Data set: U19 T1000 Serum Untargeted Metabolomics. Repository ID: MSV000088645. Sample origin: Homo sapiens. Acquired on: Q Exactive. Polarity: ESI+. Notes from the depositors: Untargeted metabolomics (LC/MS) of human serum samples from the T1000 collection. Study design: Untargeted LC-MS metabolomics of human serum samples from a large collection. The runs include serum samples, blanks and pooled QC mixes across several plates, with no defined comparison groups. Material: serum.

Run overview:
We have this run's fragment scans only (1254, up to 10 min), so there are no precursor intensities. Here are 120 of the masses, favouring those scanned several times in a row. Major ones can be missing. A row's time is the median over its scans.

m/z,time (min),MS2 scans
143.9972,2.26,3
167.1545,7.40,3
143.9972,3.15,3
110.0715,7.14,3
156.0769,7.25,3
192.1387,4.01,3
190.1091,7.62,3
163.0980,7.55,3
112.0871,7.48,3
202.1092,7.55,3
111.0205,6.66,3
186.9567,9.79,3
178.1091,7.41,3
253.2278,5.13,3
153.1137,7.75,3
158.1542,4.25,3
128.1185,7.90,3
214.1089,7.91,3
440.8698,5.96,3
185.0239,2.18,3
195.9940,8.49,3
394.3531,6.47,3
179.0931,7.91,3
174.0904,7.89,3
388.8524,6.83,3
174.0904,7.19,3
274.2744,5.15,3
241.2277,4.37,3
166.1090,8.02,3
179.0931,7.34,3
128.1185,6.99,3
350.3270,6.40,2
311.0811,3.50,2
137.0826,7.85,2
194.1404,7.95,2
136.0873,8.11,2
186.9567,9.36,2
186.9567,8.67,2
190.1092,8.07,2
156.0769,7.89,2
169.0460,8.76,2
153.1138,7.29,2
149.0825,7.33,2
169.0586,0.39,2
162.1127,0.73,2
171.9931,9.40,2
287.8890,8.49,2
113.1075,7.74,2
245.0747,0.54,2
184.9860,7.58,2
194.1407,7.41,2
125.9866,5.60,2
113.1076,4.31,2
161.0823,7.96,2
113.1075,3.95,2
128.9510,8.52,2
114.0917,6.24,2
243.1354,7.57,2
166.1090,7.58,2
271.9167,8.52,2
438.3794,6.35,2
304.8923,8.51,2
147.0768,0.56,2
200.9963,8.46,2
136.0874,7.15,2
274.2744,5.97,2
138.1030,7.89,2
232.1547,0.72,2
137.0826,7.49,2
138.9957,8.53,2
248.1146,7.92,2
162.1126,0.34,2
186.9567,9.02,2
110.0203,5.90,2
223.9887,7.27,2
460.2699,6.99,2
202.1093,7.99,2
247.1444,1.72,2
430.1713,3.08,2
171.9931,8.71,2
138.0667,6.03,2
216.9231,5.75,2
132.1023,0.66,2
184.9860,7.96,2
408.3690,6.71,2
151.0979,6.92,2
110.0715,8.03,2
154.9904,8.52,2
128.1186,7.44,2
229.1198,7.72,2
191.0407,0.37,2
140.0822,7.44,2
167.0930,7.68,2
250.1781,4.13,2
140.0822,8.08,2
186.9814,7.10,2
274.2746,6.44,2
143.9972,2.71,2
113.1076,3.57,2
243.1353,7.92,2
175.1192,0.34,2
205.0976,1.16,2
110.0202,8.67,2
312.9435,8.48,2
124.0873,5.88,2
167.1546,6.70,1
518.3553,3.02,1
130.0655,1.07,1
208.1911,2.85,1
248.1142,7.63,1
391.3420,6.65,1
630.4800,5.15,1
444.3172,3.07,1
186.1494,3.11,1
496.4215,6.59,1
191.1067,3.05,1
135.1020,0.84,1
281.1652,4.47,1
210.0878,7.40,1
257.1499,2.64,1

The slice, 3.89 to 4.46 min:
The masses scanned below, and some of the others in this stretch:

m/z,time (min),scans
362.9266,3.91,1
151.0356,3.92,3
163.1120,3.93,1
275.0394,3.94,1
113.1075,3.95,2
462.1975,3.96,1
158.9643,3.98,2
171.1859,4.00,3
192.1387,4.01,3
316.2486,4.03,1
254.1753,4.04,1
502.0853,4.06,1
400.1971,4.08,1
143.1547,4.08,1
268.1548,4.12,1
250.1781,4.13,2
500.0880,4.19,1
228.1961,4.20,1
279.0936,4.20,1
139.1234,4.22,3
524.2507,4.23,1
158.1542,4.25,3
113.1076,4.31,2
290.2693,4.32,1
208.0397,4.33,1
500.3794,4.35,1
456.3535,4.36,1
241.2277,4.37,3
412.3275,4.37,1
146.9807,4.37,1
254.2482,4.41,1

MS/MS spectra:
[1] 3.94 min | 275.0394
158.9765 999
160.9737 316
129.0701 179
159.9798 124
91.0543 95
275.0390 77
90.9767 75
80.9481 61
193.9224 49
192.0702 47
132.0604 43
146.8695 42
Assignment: Ion formula probably C16H13Cl2+. (p = 0.80).
Annotated peaks: 275.0390 C16H13Cl2+ precursor | 158.9765 C7H5Cl2+ | 129.0701 C10H9+ | 91.0543 C7H7+

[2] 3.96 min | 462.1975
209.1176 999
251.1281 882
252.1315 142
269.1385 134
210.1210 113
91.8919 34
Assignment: Ion formula probably C20H32NO11+. A better scan would help confirm this. (p = 0.78).
Annotated peaks: 269.1385 C14H21O5+ | 251.1281 C14H19O4+ | 209.1176 C12H17O3+

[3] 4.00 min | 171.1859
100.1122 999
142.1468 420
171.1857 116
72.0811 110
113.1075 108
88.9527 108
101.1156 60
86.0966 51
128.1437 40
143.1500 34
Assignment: Ion C10H23N2+, likely [M+H]+ of C10H22N2; structure open. (p = 0.89).
Annotated peaks: 171.1857 C10H23N2+ precursor | 113.1075 C6H13N2+ | 100.1122 C6H14N+ | 86.0966 C5H12N+ | 72.0811 C4H10N+
Ranked candidates for C10H22N2 [M+H]+: 0.17 N,N,N',N'-tetraethylethene-1,2-diamine, CCN(C=CN(CC)CC)CC | 0.83 none of these

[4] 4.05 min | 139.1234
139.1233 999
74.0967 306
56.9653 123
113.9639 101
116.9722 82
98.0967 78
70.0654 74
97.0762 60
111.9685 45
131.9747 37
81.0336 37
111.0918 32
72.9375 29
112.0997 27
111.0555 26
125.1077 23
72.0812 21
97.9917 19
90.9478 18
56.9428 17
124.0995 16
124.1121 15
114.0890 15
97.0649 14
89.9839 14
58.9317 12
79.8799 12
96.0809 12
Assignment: Ion formula probably C8H15N2+. The call may need more than this one scan. (p = 0.83).
Annotated peaks: 139.1233 C8H15N2+ precursor | 125.1077 C7H13N2+ | 111.0918 C6H11N2+ | 98.0967 C6H12N+ | 97.0762 C5H9N2+ | 74.0967 C4H12N+ | 72.0812 C4H10N+ | 70.0654 C4H8N+
Ranked candidates for C8H14N2 [M+H]+: 0.15 5-methyl-6-propyl-2,3-dihydropyrazine, CCCC1=NCCN=C1C | 0.03 5-methyl-6-propan-2-yl-2,3-dihydropyrazine, CC1=NCCN=C1C(C)C | 0.82 none of these

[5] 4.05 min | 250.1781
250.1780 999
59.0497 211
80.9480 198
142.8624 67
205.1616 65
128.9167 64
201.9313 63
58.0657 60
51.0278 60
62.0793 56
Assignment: The ion is C13H25NNaO2+. Another ion of the same compound would help confirm this.

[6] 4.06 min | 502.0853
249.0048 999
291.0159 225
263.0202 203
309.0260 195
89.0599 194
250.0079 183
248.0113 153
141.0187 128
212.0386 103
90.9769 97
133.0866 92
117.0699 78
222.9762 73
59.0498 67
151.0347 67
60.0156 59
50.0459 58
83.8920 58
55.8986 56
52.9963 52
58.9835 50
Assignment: Ion formula probably C22H24Cl2NO8+. The selected precursor is its M+2 isotope peak. (p = 0.64)

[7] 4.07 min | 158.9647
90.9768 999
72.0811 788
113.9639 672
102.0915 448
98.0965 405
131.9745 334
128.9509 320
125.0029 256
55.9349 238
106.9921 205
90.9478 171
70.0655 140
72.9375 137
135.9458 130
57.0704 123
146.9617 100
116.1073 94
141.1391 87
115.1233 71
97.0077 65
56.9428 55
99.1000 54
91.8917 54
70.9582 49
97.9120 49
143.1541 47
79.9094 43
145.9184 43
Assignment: Reads as salt cluster ion. A better scan would help confirm this. (p = 0.78)

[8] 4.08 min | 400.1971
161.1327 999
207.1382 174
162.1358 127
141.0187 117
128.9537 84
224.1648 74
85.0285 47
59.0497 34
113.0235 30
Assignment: [M+NH4]+ of C19H26O8; probably CC(C)Cc1ccc(C(C)C(=O)OC2OC(C(=O)O)C(O)C(O)C2O)cc1 or a near isomer. (p = 0.70).
Annotated peaks: 224.1648 C13H22NO2+ | 207.1382 C13H19O2+ | 161.1327 C12H17+ | 141.0187 C6H5O4+ | 85.0285 C4H5O2+

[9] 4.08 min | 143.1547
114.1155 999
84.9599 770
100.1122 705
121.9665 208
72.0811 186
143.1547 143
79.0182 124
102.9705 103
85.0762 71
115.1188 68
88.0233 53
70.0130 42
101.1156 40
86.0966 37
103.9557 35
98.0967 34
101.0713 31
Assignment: Ion C8H19N2+, likely [M+H]+ of C8H18N2; structure open. (p = 0.75).
Annotated peaks: 143.1547 C8H19N2+ precursor | 100.1122 C6H14N+ | 85.0762 C4H9N2+ | 72.0811 C4H10N+

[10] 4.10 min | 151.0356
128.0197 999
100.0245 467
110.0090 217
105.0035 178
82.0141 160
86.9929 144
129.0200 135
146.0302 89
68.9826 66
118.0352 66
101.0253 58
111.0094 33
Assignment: Likely magnesium adduct ion: MgC5H7N2O2+. (p = 0.79)

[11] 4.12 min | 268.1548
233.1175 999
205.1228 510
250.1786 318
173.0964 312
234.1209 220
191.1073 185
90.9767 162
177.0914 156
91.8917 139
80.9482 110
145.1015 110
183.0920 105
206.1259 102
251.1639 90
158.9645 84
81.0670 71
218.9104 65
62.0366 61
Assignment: Ion formula probably C14H22NO4+. Another ion of the same compound would help confirm this. (p = 0.56).
Annotated peaks: 233.1175 C14H17O3+ | 205.1228 C13H17O2+ | 191.1073 C12H15O2+ | 177.0914 C11H13O2+ | 173.0964 C12H13O+ | 145.1015 C11H13+

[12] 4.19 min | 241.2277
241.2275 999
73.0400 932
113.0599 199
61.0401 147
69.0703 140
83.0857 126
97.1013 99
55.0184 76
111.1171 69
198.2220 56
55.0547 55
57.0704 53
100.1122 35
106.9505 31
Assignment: Ion C14H29N2O+, likely [M+H]+ of C14H28N2O; structure open. (p = 0.89).
Annotated peaks: 241.2275 C14H29N2O+ precursor | 198.2220 C13H28N+ | 111.1171 C8H15+ | 97.1013 C7H13+ | 83.0857 C6H11+ | 73.0400 C2H5N2O+ | 69.0703 C5H9+ | 57.0704 C4H9+ | 55.0547 C4H7+ | 55.0184 C3H3O+
Ranked candidates for C14H28N2O [M+H]+: 0.08 4-undecylimidazolidin-2-one, CCCCCCCCCCCC1CNC(=O)N1 | 0.07 5,5-dipentyl-1,3-diazinan-2-one, CCCCCC1(CCCCC)CNC(=O)NC1 | 0.04 4,5,6-tri(propan-2-yl)-1,3-diazepan-2-one, CC(C)C1CNC(=O)NC(C(C)C)C1C(C)C | 0.03 CCCCCC1(CCCCC)CCNC(=O)N1 (in silico) | 0.78 none of these

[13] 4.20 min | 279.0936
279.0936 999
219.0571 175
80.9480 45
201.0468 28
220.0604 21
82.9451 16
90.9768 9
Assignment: Ion formula probably C18H16OP+.

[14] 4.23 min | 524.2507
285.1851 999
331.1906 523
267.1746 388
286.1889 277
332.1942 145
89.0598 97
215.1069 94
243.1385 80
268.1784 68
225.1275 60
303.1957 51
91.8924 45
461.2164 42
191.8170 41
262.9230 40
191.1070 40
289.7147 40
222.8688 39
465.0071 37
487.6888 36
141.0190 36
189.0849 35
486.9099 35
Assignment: Ion C26H38NO10+, likely [M+NH4]+ of C26H34O10; structure open. (p = 0.87).
Annotated peaks: 331.1906 C20H27O4+ | 303.1957 C19H27O3+ | 285.1851 C19H25O2+ | 267.1746 C19H23O+ | 243.1385 C16H19O2+ | 225.1275 C16H17O+ | 215.1069 C14H15O2+ | 191.1070 C12H15O2+ | 89.0598 C4H9O2+

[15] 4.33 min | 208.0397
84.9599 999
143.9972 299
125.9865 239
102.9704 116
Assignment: Likely calcium adduct ion: CaC7H10N3O2+. (p = 0.80)

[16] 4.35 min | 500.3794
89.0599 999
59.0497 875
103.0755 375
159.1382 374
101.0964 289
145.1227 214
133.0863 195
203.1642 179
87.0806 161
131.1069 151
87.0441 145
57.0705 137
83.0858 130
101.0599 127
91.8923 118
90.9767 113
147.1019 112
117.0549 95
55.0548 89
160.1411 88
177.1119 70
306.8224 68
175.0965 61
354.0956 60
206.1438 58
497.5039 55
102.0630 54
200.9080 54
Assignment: [M+NH4]+ of C24H50O9; a weak lead is CCCCOCCOCCOCCOCCOCCOCCOCCOCCOCCCC or something close to it. (p = 0.51).
Annotated peaks: 203.1642 C11H23O3+ | 177.1119 C8H17O4+ | 175.0965 C8H15O4+ | 159.1382 C9H19O2+ | 147.1019 C7H15O3+ | 145.1227 C8H17O2+ | 133.0863 C6H13O3+ | 131.1069 C7H15O2+ | 117.0549 C5H9O3+ | 103.0755 C5H11O2+ | 101.0964 C6H13O+ | 101.0599 C5H9O2+ | 89.0599 C4H9O2+ | 87.0806 C5H11O+ | 87.0441 C4H7O2+ | 83.0858 C6H11+ | 59.0497 C3H7O+ | 57.0705 C4H9+ | 55.0548 C4H7+
Ranked candidates for C24H50O9 [M+NH4]+: 0.28 CCCCOCCOCCOCCOCCOCCOCCOCCOCCOCCCC | 0.03 CCCCOCCOCCOCC(C)OCC(C)OCC(C)OCC(C)OCCOCCO (in silico) | 0.69 none of these

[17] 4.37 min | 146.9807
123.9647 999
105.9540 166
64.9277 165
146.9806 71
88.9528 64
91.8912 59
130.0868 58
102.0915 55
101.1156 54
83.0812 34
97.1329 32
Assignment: Reads as inorganic or metal-containing ion. (p = 0.80)

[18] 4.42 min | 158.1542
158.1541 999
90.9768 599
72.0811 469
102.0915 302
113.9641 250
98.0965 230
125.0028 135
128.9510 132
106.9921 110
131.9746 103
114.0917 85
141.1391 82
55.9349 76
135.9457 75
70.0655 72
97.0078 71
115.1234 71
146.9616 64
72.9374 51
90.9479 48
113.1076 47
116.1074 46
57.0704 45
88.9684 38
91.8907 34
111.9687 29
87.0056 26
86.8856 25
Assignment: Ion C9H20NO+, likely [M+H]+ of C9H19NO; structure open.

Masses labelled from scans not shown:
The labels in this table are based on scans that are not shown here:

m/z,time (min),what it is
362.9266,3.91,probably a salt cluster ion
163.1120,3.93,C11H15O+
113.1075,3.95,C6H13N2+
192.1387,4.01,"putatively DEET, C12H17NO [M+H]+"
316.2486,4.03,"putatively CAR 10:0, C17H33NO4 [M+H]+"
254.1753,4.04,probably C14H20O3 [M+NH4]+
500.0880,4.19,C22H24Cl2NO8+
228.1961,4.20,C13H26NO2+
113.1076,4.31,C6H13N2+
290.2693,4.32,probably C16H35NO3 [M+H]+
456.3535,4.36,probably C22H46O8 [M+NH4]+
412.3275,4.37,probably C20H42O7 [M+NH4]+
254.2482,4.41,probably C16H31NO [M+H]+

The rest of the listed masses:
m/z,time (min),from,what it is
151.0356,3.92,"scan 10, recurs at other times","probably a magnesium adduct ion (perhaps background, or a peak's tail)"
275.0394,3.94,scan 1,tentatively C16H13Cl2+
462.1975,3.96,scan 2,tentatively C20H32NO11+
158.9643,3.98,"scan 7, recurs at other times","probably a salt cluster ion (perhaps background, or a peak's tail)"
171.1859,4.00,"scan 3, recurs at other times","probably C10H22N2 [M+H]+ (perhaps background, or a peak's tail)"
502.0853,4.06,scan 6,perhaps an isotope peak of C22H24Cl2NO8+
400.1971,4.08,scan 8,"likely CC(C)Cc1ccc(C(C)C(=O)OC2OC(C(=O)O)C(O)C(O)C2O)cc1 or an isomer, C19H26O8 [M+NH4]+"
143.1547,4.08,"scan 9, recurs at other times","probably C8H18N2 [M+H]+ (perhaps background, or a peak's tail)"
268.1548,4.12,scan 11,tentatively C14H22NO4+
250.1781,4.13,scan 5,probably C13H25NNaO2+
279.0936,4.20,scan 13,tentatively C18H16OP+
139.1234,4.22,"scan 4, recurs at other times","tentatively C8H15N2+ (perhaps background, or a peak's tail)"
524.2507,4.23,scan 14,probably C26H34O10 [M+NH4]+
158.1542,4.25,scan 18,probably C9H19NO [M+H]+
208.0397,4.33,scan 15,probably a calcium adduct ion
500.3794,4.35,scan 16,"tentatively CCCCOCCOCCOCCOCCOCCOCCOCCOCCOCCCC or an isomer, C24H50O9 [M+NH4]+, usually a lab contaminant"
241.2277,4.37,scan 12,probably C14H28N2O [M+H]+
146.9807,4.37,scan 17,probably an inorganic or metal-containing ion